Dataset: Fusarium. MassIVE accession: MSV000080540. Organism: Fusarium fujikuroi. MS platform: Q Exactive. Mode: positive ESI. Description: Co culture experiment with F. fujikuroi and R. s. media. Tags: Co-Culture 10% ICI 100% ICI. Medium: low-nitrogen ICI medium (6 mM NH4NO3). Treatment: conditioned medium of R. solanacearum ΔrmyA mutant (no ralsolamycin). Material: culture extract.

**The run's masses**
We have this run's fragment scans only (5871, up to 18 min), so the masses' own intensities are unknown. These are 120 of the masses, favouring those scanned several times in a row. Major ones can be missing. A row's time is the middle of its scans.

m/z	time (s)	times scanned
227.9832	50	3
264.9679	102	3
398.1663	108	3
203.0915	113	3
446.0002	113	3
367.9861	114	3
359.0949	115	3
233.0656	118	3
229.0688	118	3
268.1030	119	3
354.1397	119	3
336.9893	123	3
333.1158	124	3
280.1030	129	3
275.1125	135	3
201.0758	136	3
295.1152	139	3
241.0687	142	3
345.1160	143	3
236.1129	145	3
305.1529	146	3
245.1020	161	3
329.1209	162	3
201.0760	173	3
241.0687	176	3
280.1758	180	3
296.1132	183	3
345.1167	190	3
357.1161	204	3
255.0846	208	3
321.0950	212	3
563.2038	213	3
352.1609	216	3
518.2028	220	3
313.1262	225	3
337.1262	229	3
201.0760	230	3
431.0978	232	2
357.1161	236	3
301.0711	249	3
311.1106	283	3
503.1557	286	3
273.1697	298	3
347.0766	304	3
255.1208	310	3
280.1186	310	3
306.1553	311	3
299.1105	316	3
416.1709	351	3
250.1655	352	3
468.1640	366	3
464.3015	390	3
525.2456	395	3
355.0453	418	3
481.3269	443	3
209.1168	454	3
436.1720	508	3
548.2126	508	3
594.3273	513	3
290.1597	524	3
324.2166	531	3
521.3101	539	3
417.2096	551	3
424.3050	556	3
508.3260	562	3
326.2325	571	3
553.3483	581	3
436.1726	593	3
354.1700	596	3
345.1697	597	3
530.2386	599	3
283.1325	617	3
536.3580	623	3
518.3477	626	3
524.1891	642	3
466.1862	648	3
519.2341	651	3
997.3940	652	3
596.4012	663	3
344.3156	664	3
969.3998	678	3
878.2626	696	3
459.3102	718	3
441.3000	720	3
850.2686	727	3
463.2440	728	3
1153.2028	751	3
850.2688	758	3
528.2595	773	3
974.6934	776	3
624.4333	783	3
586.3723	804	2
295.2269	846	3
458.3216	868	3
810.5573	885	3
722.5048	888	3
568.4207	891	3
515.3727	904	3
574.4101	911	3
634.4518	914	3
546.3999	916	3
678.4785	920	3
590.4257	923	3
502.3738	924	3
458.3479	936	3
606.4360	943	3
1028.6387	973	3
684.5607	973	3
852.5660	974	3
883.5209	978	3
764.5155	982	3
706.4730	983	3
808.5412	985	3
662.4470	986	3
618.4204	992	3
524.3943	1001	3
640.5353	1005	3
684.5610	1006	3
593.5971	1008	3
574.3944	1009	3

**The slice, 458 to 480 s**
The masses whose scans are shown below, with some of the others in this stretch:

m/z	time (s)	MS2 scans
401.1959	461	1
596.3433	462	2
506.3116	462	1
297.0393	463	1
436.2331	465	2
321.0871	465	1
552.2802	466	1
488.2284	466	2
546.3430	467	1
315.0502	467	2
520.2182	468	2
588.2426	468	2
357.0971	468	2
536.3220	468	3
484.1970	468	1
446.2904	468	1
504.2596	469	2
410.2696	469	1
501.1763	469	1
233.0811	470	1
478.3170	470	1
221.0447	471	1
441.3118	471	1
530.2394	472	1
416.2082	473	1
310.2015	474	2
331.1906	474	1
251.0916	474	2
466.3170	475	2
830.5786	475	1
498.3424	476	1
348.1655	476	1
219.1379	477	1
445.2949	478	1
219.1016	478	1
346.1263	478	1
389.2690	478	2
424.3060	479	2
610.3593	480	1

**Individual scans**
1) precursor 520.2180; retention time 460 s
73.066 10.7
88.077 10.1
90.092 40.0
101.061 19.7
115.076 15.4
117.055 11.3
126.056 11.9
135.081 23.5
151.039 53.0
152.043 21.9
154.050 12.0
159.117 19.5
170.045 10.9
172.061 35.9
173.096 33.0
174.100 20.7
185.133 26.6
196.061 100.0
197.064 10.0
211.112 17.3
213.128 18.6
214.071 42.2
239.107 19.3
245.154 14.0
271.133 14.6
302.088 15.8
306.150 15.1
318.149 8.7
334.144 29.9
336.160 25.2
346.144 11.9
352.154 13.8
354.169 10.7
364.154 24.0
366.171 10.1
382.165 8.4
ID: Ion C26H34NO10+, likely [M+H]+ of C26H33NO10; structure open.
Fragment ions: 73.066: C4H9O+ | 88.077: C4H10NO+ | 90.092: C4H12NO+ | 101.061: C5H9O2+ | 115.076: C6H11O2+ | 117.055: C5H9O3+ | 126.056: C6H8NO2+ | 135.081: C9H11O+ | 151.039: C8H7O3+ | 154.050: C7H8NO3+ | 159.117: C12H15+ | 170.045: C7H8NO4+ | 172.061: C7H10NO4+ | 173.096: C12H13O+ | 185.133: C14H17+ | 196.061: C9H10NO4+ | 211.112: C15H15O+ | 213.128: C15H17O+ | 214.071: C9H12NO5+ | 239.107: C16H15O2+ | 245.154: C16H21O2+ | 271.133: C17H19O3+ | 302.088: C12H16NO8+ | 306.150: C20H20NO2+ | 336.160: C21H22NO3+ (C5H12O7 lost) | 352.154: C18H24O7+• | 354.169: C18H26O7+• | 364.154: C19H24O7+• | 366.171: C22H24NO4+ (C4H10O6 lost) | 382.165: C22H24NO5+ (C4H10O5 lost)

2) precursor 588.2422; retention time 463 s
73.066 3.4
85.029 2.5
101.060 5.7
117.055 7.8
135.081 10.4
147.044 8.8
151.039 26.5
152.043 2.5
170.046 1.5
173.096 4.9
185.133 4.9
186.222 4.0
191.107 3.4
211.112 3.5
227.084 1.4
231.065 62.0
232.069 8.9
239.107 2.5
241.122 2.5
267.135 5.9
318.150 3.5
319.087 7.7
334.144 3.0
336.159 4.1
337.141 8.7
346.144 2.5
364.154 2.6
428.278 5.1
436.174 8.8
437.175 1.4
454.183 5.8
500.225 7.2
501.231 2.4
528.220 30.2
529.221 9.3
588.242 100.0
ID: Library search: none. No confident formula. Low-mass fragments fit 135.081 C9H11O+, 117.055 C5H9O3+, 101.060 C5H9O2+, 73.066 C4H9O+.

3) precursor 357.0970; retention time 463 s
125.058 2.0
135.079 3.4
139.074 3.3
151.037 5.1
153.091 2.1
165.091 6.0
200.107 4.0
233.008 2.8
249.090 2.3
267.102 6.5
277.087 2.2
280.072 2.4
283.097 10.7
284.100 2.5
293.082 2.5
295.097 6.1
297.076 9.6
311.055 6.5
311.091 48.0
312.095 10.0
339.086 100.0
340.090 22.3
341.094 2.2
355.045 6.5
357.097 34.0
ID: Ion C19H17O7+, likely [M+H]+ of C19H16O7; structure open. This scan alone may not settle the call.
Fragment ions: 267.102: C17H15O3+ (C2H2O4 lost) | 283.097: C17H15O4+ (C2H2O3 lost) | 295.097: C18H15O4+ (CH2O3 lost) | 297.076: C17H13O5+ (C2H4O2 lost) | 311.055: C17H11O6+ (C2H6O lost) | 339.086: C19H15O6+ (H2O lost) | 357.097: precursor

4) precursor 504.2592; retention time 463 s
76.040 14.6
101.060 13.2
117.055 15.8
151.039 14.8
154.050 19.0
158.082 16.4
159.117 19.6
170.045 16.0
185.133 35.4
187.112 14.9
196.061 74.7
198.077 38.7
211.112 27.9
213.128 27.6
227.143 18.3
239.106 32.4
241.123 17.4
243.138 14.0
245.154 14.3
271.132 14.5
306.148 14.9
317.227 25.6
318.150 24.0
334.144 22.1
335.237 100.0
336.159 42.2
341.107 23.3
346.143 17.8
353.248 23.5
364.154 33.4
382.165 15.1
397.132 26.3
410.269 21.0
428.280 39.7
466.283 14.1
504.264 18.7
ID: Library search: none. No confident formula. Low-mass fragments fit 159.117 C12H15+, 117.055 C5H9O3+, 101.060 C5H9O2+, 76.040 C2H6NO2+.

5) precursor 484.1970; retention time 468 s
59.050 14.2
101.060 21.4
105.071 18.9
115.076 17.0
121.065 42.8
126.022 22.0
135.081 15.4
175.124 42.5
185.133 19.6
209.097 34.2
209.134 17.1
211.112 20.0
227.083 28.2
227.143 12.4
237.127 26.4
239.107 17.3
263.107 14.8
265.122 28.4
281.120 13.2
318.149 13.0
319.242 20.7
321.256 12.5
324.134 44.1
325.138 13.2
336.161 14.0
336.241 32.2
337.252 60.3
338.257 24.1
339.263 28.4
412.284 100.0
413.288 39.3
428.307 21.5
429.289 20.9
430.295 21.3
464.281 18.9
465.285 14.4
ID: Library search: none. No confident formula. Losses from the precursor: C8H13NO5 to 281.120. Low-mass fragments fit 135.081 C9H11O+, 121.065 C8H9O+, 115.076 C6H11O2+, 105.071 C8H9+, 101.060 C5H9O2+.

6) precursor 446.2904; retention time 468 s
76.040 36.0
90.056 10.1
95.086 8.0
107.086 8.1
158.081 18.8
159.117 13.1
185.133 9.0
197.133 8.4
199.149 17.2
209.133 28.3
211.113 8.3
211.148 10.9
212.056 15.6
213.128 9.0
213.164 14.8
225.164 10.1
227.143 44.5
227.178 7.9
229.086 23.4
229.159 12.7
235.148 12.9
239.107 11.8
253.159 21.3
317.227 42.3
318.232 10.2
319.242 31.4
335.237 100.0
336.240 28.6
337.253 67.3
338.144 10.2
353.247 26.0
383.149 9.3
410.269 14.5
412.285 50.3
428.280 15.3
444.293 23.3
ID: Ion formula C26H40NO5+; adduct and structure open. Class: Steroids and steroid derivatives.
Fragment ions: 76.040: C2H6NO2+ | 90.056: C3H8NO2+ | 95.086: C7H11+ | 107.086: C8H11+ | 158.081: C7H12NO3+ | 159.117: C12H15+ | 185.133: C14H17+ | 197.133: C15H17+ | 199.149: C15H19+ | 209.133: C16H17+ | 211.113: C15H15O+ | 211.148: C16H19+ | 212.056: C9H10NO5+ | 213.128: C15H17O+ | 213.164: C16H21+ | 225.164: C17H21+ | 227.143: C16H19O+ | 229.086: C14H13O3+ | 229.159: C16H21O+ | 235.148: C18H19+ | 239.107: C16H15O2+ | 253.159: C18H21O+ (C8H19NO4 lost) | 317.227: C24H29+ | 319.242: C24H31+ | 335.237: C24H31O+ | 337.253: C24H33O+ (C2H7NO4 lost) | 353.247: C24H33O2+ (C2H7NO3 lost) | 410.269: C26H36NO3+ (2 H2O lost) | 428.280: C26H38NO4+ (H2O lost)

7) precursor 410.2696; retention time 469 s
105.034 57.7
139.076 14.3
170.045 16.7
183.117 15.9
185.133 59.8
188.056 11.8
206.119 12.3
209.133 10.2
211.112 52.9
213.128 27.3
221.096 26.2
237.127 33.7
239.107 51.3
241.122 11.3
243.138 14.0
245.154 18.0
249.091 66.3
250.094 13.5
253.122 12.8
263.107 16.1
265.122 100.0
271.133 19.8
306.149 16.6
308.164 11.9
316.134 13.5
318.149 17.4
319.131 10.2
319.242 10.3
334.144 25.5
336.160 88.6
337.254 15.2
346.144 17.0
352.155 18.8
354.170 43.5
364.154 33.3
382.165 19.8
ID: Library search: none. No confident formula.

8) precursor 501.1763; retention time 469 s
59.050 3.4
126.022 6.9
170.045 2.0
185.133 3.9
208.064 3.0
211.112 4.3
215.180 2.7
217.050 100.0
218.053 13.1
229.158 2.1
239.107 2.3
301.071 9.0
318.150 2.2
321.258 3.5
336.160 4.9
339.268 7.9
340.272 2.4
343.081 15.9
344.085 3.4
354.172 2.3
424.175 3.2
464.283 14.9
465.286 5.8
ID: Tentative composition C26H29O10+. Another ion of the same compound would help confirm this.
Fragment ions: 211.112: C15H15O+ | 217.050: C12H9O4+ | 301.071: C16H13O6+ | 343.081: C18H15O7+ (C8H14O3 lost)

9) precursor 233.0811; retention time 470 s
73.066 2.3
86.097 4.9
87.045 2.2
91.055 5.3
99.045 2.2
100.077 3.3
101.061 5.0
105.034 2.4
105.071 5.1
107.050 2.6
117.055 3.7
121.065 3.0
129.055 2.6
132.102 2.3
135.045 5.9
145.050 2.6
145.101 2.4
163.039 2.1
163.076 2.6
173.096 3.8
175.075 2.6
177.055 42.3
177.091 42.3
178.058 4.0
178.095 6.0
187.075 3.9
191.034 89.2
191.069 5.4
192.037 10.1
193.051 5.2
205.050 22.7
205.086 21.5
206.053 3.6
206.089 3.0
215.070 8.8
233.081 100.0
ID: Ion formula C13H13O4+; adduct and structure open.
Fragment ions: 91.055: C7H7+ (C6H6O4 lost) | 101.061: C5H9O2+ (C8H4O2 lost) | 105.071: C8H9+ (C5H4O4 lost) | 117.055: C5H9O3+ (C8H4O lost) | 135.045: C8H7O2+ (C5H6O2 lost) | 177.055: C10H9O3+ (C3H4O lost) | 177.091: C11H13O2+ (C2O2 lost) | 191.034: C10H7O4+ (C3H6 lost) | 193.051: C10H9O4+ (C3H4 lost) | 205.050: C11H9O4+ (C2H4 lost) | 205.086: C12H13O3+ (CO lost) | 215.070: C13H11O3+ (H2O lost) | 233.081: precursor

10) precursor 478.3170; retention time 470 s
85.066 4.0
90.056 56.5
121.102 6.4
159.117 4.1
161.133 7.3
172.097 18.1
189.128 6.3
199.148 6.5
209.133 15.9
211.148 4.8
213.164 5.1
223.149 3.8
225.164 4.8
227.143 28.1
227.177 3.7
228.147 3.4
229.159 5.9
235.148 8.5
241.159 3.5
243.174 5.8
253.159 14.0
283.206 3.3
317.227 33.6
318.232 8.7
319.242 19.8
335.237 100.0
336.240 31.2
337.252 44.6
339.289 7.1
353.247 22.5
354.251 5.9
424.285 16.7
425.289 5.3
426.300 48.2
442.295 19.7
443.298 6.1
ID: Ion formula C27H44NO6+; adduct and structure open. Class: Steroids and steroid derivatives.
Fragment ions: 85.066: C5H9O+ | 90.056: C3H8NO2+ | 121.102: C9H13+ | 159.117: C12H15+ | 161.133: C12H17+ | 172.097: C8H14NO3+ | 189.128: C13H17O+ | 199.148: C15H19+ | 209.133: C16H17+ | 211.148: C16H19+ | 213.164: C16H21+ | 225.164: C17H21+ | 227.143: C16H19O+ | 229.159: C16H21O+ | 235.148: C18H19+ | 243.174: C17H23O+ | 253.159: C18H21O+ | 317.227: C24H29+ | 319.242: C24H31+ | 335.237: C24H31O+ | 337.252: C24H33O+ | 339.289: C21H39O3+ (C6H5NO3 lost) | 353.247: C24H33O2+ | 424.285: C27H38NO3+ (3 H2O lost) | 442.295: C27H40NO4+ (2 H2O lost)

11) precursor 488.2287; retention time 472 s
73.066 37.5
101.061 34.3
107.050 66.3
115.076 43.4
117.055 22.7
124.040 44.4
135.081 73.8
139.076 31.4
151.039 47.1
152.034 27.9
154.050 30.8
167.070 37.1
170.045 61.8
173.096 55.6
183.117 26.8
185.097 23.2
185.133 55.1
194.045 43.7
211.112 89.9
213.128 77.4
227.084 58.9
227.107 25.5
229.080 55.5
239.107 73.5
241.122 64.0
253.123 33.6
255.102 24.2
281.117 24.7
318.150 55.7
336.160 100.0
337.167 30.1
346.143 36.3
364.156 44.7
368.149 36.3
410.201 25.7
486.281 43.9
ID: Tentative composition C26H34NO8+. Another ion of the same compound would help confirm this.
Fragment ions: 73.066: C4H9O+ | 101.061: C5H9O2+ | 107.050: C7H7O+ | 115.076: C6H11O2+ | 117.055: C5H9O3+ | 124.040: C6H6NO2+ | 135.081: C9H11O+ | 139.076: C8H11O2+ | 151.039: C8H7O3+ | 152.034: C7H6NO3+ | 154.050: C7H8NO3+ | 167.070: C9H11O3+ | 170.045: C7H8NO4+ | 173.096: C12H13O+ | 183.117: C14H15+ | 185.097: C13H13O+ | 185.133: C14H17+ | 194.045: C9H8NO4+ | 211.112: C15H15O+ | 213.128: C15H17O+ | 227.107: C15H15O2+ | 239.107: C16H15O2+ | 241.122: C16H17O2+ | 253.123: C17H17O2+ | 255.102: C16H15O3+ | 336.160: C21H22NO3+ (C5H12O5 lost) | 337.167: C18H25O6+ (C8H9NO2 lost) | 346.143: C19H22O6+• | 368.149: C18H24O8+•

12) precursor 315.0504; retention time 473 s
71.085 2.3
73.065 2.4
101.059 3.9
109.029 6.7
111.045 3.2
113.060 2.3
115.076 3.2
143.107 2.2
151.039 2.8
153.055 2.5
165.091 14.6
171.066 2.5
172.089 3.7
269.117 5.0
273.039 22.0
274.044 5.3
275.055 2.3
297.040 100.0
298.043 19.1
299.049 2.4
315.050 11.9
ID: Formula C16H10O7 ([M+H]+), rings plus double bonds: 12. No structure assigned.
Fragment ions: 109.029: C6H5O2+ | 273.039: C14H9O6+ (C2H2O lost) | 297.040: C16H9O6+ (H2O lost) | 315.050: precursor

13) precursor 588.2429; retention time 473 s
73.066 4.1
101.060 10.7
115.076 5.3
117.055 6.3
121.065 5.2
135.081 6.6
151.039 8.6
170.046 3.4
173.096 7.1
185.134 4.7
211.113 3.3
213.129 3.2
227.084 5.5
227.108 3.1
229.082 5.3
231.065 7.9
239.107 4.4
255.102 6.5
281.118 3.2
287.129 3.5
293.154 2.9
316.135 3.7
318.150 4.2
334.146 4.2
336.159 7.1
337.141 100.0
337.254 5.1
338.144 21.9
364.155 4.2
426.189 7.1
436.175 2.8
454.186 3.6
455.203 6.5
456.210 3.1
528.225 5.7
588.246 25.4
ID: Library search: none. No confident formula. Low-mass fragments fit 117.055 C5H9O3+, 115.076 C6H11O2+, 101.060 C5H9O2+.

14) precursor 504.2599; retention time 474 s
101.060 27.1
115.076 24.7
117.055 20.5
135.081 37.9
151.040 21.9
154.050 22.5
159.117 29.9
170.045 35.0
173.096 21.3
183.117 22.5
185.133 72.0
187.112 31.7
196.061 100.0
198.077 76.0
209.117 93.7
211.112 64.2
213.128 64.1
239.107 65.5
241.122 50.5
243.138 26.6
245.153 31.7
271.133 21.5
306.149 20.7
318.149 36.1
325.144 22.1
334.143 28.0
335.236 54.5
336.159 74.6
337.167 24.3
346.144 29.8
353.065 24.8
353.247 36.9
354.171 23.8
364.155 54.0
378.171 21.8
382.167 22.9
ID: Tentative composition C27H38NO8+. The call may need more than this one scan.
Fragment ions: 101.060: C5H9O2+ | 115.076: C6H11O2+ | 117.055: C5H9O3+ | 135.081: C9H11O+ | 151.040: C8H7O3+ | 154.050: C7H8NO3+ | 159.117: C12H15+ | 170.045: C7H8NO4+ | 173.096: C12H13O+ | 183.117: C14H15+ | 185.133: C14H17+ | 187.112: C13H15O+ | 196.061: C9H10NO4+ | 198.077: C9H12NO4+ | 211.112: C15H15O+ | 213.128: C15H17O+ | 239.107: C16H15O2+ | 241.122: C16H17O2+ | 243.138: C16H19O2+ | 271.133: C17H19O3+ | 306.149: C17H22O5+• | 318.149: C18H22O5+• | 325.144: C20H21O4+ (C7H17NO4 lost) | 334.143: C18H22O6+• | 336.159: C18H24O6+• | 337.167: C18H25O6+ (C9H13NO2 lost) | 346.144: C19H22O6+• | 353.247: C24H33O2+ (C3H5NO6 lost) | 354.171: C21H24NO4+ (C6H14O4 lost) | 364.155: C19H24O7+• | 378.171: C20H26O7+•

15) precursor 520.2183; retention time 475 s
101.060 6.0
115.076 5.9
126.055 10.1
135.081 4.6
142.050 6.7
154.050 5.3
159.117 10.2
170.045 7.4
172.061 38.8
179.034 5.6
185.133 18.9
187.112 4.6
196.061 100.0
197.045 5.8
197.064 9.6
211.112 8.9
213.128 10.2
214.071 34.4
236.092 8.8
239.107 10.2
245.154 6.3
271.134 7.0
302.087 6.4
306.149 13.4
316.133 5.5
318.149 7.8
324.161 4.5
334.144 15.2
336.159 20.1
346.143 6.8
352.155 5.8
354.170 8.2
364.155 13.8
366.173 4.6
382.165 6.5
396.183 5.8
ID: Ion C26H34NO10+, likely [M+H]+ of C26H33NO10; structure open.
Fragment ions: 101.060: C5H9O2+ | 115.076: C6H11O2+ | 126.055: C6H8NO2+ | 135.081: C9H11O+ | 142.050: C6H8NO3+ | 154.050: C7H8NO3+ | 159.117: C12H15+ | 170.045: C7H8NO4+ | 172.061: C7H10NO4+ | 179.034: C9H7O4+ | 185.133: C14H17+ | 187.112: C13H15O+ | 196.061: C9H10NO4+ | 197.045: C9H9O5+ | 211.112: C15H15O+ | 213.128: C15H17O+ | 214.071: C9H12NO5+ | 236.092: C12H14NO4+ | 239.107: C16H15O2+ | 245.154: C16H21O2+ | 271.134: C17H19O3+ | 302.087: C12H16NO8+ | 306.149: C20H20NO2+ | 324.161: C20H22NO3+ (C6H12O7 lost) | 334.144: C18H22O6+• | 336.159: C21H22NO3+ (C5H12O7 lost) | 352.155: C21H22NO4+ (C5H12O6 lost) | 354.170: C21H24NO4+ (C5H10O6 lost) | 364.155: C19H24O7+• | 366.173: C22H24NO4+ (C4H10O6 lost) | 382.165: C22H24NO5+ (C4H10O5 lost) | 396.183: C23H26NO5+ (C3H8O5 lost)

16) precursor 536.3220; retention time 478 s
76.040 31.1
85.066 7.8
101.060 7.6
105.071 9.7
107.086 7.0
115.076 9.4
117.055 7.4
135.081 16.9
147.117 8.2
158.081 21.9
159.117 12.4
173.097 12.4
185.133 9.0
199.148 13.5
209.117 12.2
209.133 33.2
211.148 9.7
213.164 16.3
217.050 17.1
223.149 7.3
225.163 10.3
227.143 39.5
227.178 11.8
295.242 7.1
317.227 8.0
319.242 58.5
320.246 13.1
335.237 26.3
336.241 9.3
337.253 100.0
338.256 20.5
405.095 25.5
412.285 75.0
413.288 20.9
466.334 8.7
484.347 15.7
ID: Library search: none. No confident formula. Low-mass fragments fit 159.117 C12H15+, 147.117 C11H15+, 135.081 C9H11O+, 117.055 C5H9O3+, 115.076 C6H11O2+, 107.086 C8H11+, 105.071 C8H9+, 101.060 C5H9O2+, 85.066 C5H9O+, 76.040 C2H6NO2+.

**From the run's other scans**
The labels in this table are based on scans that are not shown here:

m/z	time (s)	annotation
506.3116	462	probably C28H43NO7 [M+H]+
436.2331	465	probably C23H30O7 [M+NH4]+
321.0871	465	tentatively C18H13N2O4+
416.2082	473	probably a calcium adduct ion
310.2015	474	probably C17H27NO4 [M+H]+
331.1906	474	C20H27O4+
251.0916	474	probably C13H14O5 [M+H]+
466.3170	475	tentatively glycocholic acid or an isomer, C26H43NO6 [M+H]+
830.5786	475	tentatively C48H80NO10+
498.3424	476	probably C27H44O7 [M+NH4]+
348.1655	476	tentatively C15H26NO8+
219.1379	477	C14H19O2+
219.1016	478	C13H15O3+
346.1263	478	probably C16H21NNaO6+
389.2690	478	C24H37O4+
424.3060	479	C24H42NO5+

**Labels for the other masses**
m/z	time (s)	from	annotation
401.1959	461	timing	probably [M+H-H2O]+ of the molecule that gives 436.2331 (C23H30O7)
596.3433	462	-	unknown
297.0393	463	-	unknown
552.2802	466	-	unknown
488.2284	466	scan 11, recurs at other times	tentatively C26H34NO8+ (perhaps background, or a peak's tail)
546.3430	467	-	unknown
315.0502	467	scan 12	probably C16H10O7 [M+H]+
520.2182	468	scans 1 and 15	probably C26H33NO10 [M+H]+
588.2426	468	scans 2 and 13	unknown
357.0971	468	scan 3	probably C19H16O7 [M+H]+
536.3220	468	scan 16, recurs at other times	unknown (perhaps background, or a peak's tail)
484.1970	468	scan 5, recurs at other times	unknown (perhaps background, or a peak's tail)
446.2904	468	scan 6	C26H40NO5+
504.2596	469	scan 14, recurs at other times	tentatively C27H38NO8+ (perhaps background, or a peak's tail)
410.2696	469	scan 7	unknown
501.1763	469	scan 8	tentatively C26H29O10+
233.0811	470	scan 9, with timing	probably [M+H-H2O]+ of the molecule that gives 251.0916 (C13H14O5)
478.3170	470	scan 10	C27H44NO6+
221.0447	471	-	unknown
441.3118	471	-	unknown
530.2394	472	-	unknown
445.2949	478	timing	probably [M+H-2H2O]+ of the molecule that gives 498.3424 (C27H44O7)
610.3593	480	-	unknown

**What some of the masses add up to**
- At 465 s, 2 masses probably come from one molecule, C23H30O7: 436.2331 [M+NH4]+ and 401.1959 [M+H-H2O]+.
- At 474 s, 2 masses probably come from one molecule, C13H14O5: 251.0916 [M+H]+ and 233.0811 [M+H-H2O]+.
- At 476 s, 2 masses probably come from one molecule, C27H44O7: 498.3424 [M+NH4]+ and 445.2949 [M+H-2H2O]+.